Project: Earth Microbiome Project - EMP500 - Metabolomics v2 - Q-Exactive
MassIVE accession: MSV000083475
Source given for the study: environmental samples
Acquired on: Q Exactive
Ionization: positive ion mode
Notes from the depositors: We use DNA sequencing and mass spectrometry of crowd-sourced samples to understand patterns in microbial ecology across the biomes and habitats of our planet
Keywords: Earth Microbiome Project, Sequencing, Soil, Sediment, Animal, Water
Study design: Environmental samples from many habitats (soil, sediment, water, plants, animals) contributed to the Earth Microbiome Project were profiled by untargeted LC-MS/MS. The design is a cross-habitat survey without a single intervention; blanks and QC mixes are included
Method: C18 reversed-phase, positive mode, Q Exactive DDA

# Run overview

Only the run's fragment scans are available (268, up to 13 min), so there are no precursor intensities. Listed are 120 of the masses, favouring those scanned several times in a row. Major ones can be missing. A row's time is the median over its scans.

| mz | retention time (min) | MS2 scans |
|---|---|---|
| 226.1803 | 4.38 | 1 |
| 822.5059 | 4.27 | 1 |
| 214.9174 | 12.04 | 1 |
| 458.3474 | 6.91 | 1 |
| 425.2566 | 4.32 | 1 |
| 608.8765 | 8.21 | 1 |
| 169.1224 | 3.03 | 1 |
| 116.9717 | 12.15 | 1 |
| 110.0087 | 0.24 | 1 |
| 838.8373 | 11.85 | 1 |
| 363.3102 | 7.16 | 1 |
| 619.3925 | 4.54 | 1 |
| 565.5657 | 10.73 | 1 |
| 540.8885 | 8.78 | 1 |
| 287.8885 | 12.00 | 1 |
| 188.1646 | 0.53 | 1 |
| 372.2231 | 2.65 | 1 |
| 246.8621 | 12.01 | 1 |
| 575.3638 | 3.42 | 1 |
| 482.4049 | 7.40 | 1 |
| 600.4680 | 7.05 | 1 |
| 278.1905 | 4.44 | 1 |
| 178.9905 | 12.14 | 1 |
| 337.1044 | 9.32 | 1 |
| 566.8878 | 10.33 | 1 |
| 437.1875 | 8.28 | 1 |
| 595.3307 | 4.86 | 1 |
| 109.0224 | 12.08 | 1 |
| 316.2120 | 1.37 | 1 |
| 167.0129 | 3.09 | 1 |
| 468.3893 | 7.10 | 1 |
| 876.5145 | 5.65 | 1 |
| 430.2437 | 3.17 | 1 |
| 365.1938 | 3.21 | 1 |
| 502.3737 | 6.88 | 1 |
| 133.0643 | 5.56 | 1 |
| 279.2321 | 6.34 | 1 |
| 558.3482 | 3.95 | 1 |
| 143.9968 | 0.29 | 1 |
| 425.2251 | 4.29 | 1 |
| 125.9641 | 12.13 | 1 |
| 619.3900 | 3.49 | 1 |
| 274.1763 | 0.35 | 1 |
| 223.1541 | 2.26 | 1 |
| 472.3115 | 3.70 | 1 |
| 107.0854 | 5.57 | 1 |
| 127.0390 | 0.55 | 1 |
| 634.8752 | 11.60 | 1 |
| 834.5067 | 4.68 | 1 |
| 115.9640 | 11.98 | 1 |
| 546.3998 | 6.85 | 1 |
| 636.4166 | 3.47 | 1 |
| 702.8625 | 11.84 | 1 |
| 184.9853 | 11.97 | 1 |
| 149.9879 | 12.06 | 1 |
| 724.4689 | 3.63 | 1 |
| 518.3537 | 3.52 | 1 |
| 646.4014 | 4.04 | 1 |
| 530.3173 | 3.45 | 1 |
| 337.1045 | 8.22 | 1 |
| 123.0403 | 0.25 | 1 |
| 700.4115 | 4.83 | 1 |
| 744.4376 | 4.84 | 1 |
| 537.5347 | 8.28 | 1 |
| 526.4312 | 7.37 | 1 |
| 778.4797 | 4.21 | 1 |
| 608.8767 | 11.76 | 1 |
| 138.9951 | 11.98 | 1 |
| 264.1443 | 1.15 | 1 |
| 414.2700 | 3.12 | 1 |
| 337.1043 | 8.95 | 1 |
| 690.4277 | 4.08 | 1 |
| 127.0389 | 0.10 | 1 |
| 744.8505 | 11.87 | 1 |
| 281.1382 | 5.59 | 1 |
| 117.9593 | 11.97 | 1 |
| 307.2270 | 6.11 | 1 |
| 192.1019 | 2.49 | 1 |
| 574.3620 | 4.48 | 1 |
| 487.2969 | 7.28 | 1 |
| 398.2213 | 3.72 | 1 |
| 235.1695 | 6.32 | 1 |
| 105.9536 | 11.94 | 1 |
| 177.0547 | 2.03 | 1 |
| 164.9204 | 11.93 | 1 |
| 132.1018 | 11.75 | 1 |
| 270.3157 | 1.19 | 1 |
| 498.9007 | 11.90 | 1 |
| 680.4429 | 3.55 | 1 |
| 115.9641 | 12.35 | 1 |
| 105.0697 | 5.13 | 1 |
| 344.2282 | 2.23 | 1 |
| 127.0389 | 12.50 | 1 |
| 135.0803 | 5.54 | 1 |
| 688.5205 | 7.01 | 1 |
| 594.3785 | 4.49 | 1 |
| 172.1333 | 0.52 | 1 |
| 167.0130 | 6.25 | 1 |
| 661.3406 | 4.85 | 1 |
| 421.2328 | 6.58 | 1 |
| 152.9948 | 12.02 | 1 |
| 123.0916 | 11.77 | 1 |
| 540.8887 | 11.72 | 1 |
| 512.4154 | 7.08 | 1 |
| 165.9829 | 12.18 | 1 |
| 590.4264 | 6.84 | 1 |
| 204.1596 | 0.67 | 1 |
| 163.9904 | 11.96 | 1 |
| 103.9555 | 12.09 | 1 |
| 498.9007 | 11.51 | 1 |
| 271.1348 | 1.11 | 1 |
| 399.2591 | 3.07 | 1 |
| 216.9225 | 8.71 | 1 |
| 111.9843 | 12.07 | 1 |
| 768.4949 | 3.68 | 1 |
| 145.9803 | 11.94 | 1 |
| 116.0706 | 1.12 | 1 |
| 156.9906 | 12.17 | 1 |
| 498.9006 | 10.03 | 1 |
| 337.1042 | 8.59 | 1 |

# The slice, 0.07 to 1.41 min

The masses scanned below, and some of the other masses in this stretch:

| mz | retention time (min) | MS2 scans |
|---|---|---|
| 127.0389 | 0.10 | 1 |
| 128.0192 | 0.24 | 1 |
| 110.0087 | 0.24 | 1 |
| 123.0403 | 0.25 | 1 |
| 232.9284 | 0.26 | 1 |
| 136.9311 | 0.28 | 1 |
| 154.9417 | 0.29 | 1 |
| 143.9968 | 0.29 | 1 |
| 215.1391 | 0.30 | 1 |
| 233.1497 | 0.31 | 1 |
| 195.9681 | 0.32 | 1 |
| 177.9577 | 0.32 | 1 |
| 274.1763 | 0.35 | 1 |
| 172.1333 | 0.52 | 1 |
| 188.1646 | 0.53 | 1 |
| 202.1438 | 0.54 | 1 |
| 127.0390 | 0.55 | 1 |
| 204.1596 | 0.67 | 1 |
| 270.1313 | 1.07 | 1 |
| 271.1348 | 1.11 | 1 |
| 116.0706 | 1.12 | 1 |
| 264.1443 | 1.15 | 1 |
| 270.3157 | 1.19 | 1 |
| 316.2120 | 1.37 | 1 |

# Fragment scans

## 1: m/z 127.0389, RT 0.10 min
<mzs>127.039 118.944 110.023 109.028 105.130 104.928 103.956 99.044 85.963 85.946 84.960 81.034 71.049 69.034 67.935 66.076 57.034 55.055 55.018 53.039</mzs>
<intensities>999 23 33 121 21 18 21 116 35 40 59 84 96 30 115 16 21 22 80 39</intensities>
Composition C6H7O3+; not identified further. (p = 1.00). Class: Pyrans.
Assigned peaks: 53.039 C4H5+; 55.018 C3H3O+; 55.055 C4H7+; 57.034 C3H5O+; 69.034 C4H5O+; 71.049 C4H7O+; 81.034 C5H5O+; 99.044 C5H7O2+; 109.028 C6H5O2+; 127.039 C6H7O3+ precursor

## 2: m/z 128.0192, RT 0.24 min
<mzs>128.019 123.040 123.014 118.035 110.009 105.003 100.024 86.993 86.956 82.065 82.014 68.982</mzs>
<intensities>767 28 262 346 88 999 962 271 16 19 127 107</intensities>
Reads as magnesium adduct ion (MgC3H6NO3+). (p = 0.73)

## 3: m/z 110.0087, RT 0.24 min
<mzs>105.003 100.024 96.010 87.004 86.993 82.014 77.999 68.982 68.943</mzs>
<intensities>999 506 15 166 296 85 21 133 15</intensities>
Reads as magnesium adduct ion (MgC3H4NO2+). (p = 0.96)

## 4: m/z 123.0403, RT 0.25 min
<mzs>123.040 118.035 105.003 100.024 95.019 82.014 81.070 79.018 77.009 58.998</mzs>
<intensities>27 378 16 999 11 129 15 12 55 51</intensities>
Reads as magnesium adduct ion (MgC4H7N2O+). (p = 0.89)

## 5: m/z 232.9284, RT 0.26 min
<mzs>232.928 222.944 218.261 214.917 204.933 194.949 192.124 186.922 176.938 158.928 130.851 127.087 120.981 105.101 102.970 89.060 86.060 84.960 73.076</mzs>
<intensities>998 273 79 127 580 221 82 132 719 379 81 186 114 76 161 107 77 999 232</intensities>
Reads as inorganic or metal-containing ion. (p = 0.80)

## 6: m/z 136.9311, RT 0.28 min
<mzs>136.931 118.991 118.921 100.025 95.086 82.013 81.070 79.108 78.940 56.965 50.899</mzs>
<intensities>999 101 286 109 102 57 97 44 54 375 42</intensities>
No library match. Formula: undetermined. Neutral losses: H2O to 118.921, HPO3 to 56.965.

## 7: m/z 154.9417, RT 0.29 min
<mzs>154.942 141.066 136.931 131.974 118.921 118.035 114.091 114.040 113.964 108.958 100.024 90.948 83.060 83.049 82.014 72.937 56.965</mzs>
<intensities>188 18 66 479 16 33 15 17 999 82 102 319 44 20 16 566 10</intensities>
Reads as inorganic or metal-containing ion. (p = 0.80)

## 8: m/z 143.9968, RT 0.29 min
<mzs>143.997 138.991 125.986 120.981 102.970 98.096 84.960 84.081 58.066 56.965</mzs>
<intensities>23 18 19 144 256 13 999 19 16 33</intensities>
Reads as calcium adduct ion (CaC4H5N2Na+). (p = 0.80)

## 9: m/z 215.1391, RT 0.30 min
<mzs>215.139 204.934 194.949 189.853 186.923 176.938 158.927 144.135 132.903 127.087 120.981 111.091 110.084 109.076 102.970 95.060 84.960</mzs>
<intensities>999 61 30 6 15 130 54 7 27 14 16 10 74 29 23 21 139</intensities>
Composition C10H19N2O3+; not identified further. A better scan would help confirm this.

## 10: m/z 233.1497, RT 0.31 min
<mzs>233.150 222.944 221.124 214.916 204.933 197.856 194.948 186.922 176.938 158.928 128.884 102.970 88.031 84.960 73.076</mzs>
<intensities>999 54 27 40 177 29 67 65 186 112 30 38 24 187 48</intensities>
Composition C10H21N2O4+; not identified further. A better scan would help confirm this.

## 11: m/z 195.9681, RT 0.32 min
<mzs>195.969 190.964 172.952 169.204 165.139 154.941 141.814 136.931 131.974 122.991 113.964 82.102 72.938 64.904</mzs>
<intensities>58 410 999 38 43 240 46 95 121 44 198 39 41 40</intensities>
Reads as inorganic or metal-containing ion. (p = 0.80)

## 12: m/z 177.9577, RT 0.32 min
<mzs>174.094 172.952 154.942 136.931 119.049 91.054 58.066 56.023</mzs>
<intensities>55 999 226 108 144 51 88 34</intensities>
Reads as inorganic or metal-containing ion. A better scan would help confirm this. (p = 0.78)

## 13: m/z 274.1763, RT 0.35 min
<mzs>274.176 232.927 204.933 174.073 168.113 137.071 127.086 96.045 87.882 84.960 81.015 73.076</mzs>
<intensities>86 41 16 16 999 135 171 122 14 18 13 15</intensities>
Likely formula C12H23N3O4 ([M+H]+, ion C12H24N3O4+). A better scan would help confirm this. (p = 0.70).
Assigned peaks: 96.045 C5H6NO+; 127.086 C6H11N2O+; 137.071 C7H9N2O+; 168.113 C8H14N3O+; 274.176 C12H24N3O4+ precursor

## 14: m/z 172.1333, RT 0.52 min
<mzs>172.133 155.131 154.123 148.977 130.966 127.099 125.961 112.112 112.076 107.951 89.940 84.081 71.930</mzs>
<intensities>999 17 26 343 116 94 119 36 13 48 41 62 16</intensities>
Composition C9H18NO2+; not identified further.

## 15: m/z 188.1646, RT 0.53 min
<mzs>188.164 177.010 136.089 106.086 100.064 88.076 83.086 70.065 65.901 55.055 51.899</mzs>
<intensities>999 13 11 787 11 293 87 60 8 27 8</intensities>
Tentatively Cyclohexyldiethanolamine, OCCN(CCO)C1CCCCC1 (C10H21NO2, [M+H]+). (p = 0.66). Class: Organonitrogen compounds.
Assigned peaks: 70.065 C4H8N+; 83.086 C6H11+; 88.076 C4H10NO+; 106.086 C4H12NO2+; 188.164 C10H22NO2+ precursor
Possible structures for C10H21NO2 [M+H]+ (probability): 0.66 Cyclohexyldiethanolamine, OCCN(CCO)C1CCCCC1; 0.34 other

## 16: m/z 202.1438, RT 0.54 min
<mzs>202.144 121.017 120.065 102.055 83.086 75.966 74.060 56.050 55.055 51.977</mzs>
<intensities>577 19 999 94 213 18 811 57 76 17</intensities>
Likely formula C10H19NO3 ([M+H]+, ion C10H20NO3+). (p = 1.00). Class: Carboxylic acids and derivatives.
Assigned peaks: 55.055 C4H7+; 56.050 C3H6N+; 74.060 C3H8NO+; 83.086 C6H11+; 102.055 C4H8NO2+; 120.065 C4H10NO3+; 202.144 C10H20NO3+ precursor
Possible structures for C10H19NO3 [M+H]+ (probability): 0.17 2-(cyclohexylamino)-4-hydroxybutanoic acid, O=C(O)C(CCO)NC1CCCCC1; 0.12 2-(cyclohexylamino)-3-hydroxybutanoic acid, CC(O)C(NC1CCCCC1)C(=O)O; 0.71 other

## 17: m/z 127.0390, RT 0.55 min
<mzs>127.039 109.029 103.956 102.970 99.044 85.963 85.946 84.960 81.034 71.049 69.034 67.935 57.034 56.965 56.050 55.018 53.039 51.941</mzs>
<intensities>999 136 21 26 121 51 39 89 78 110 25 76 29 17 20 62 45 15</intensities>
Composition C6H7O3+; not identified further. A better scan would help confirm this. (p = 0.98).
Assigned peaks: 53.039 C4H5+; 55.018 C3H3O+; 57.034 C3H5O+; 69.034 C4H5O+; 71.049 C4H7O+; 81.034 C5H5O+; 99.044 C5H7O2+; 109.029 C6H5O2+; 127.039 C6H7O3+ precursor

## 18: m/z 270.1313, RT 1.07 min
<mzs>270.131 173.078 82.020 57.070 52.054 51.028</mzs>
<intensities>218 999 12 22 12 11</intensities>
Tentative composition C11H21NNaO5+. (p = 0.71).
Assigned peaks: 173.078 C6H14NaO4+; 270.131 C11H21NNaO5+ precursor

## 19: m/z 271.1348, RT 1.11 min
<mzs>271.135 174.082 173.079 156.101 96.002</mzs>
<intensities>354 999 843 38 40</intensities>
Tentative composition C11H21NNaO5+. The selected precursor is its M+1 isotope peak.

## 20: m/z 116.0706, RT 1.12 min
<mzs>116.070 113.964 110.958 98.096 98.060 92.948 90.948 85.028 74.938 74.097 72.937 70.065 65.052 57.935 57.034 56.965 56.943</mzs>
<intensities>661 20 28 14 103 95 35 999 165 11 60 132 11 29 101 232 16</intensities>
Likely formula C5H9NO2 ([M+H]+, ion C5H10NO2+). (p = 0.94).
Assigned peaks: 57.034 C3H5O+; 70.065 C4H8N+; 85.028 C4H5O2+; 98.060 C5H8NO+; 116.070 C5H10NO2+ precursor

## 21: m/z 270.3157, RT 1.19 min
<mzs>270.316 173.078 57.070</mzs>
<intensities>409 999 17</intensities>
Tentative composition C18H40N+. Some main peaks are unassigned, so the spectrum may be mixed.

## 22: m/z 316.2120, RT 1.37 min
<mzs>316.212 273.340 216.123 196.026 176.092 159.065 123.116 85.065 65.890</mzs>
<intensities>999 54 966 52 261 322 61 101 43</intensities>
Tentatively COC(=O)CCC(=O)OCCN1C(C)(C)CC(O)CC1(C)C (C16H29NO5, [M+H]+). (p = 0.64).
Assigned peaks: 85.065 C5H9O+; 123.116 C9H15+; 159.065 C7H11O4+; 176.092 C7H14NO4+; 216.123 C10H18NO4+; 316.212 C16H30NO5+ precursor
Possible structures for C16H29NO5 [M+H]+ (probability): 0.64 COC(=O)CCC(=O)OCCN1C(C)(C)CC(O)CC1(C)C; 0.06 C=C(CC(=O)OC)OOCCN1C(C)(C)CC(O)CC1(C)C; 0.03 COC(=O)CCC(=O)OCCN1C(C)(C)CCC(O)C1(C)C; 0.27 other

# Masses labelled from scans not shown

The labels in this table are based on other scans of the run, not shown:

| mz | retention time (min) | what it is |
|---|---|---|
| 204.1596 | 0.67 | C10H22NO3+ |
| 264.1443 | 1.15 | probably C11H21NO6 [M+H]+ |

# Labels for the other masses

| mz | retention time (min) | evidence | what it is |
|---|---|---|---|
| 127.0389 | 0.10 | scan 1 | C6H7O3+ |
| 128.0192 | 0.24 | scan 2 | probably a magnesium adduct ion |
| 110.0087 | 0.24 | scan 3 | probably a magnesium adduct ion |
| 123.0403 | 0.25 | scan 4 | probably a magnesium adduct ion |
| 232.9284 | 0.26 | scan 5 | probably an inorganic or metal-containing ion |
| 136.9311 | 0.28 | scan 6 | no label |
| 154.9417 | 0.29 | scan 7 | probably an inorganic or metal-containing ion |
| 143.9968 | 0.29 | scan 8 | probably a calcium adduct ion |
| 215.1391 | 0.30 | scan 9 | probably C10H19N2O3+ |
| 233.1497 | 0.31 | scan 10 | probably C10H21N2O4+ |
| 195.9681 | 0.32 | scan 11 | probably an inorganic or metal-containing ion |
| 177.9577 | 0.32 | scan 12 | probably an inorganic or metal-containing ion |
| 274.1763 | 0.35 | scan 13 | probably C12H23N3O4 [M+H]+ |
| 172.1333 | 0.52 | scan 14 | probably C9H18NO2+ |
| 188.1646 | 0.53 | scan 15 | tentatively Cyclohexyldiethanolamine, C10H21NO2 [M+H]+, usually a lab contaminant |
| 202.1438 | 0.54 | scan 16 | probably C10H19NO3 [M+H]+ |
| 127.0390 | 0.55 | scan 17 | probably C6H7O3+ |
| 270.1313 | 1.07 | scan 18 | tentatively C11H21NNaO5+ |
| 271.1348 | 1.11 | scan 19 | perhaps an isotope peak of C11H21NNaO5+ |
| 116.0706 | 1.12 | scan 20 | probably C5H9NO2 [M+H]+ |
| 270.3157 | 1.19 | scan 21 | tentatively C18H40N+ (the spectrum may be mixed) |
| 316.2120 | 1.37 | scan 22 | tentatively COC(=O)CCC(=O)OCCN1C(C)(C)CC(O)CC1(C)C, C16H29NO5 [M+H]+, usually a lab contaminant |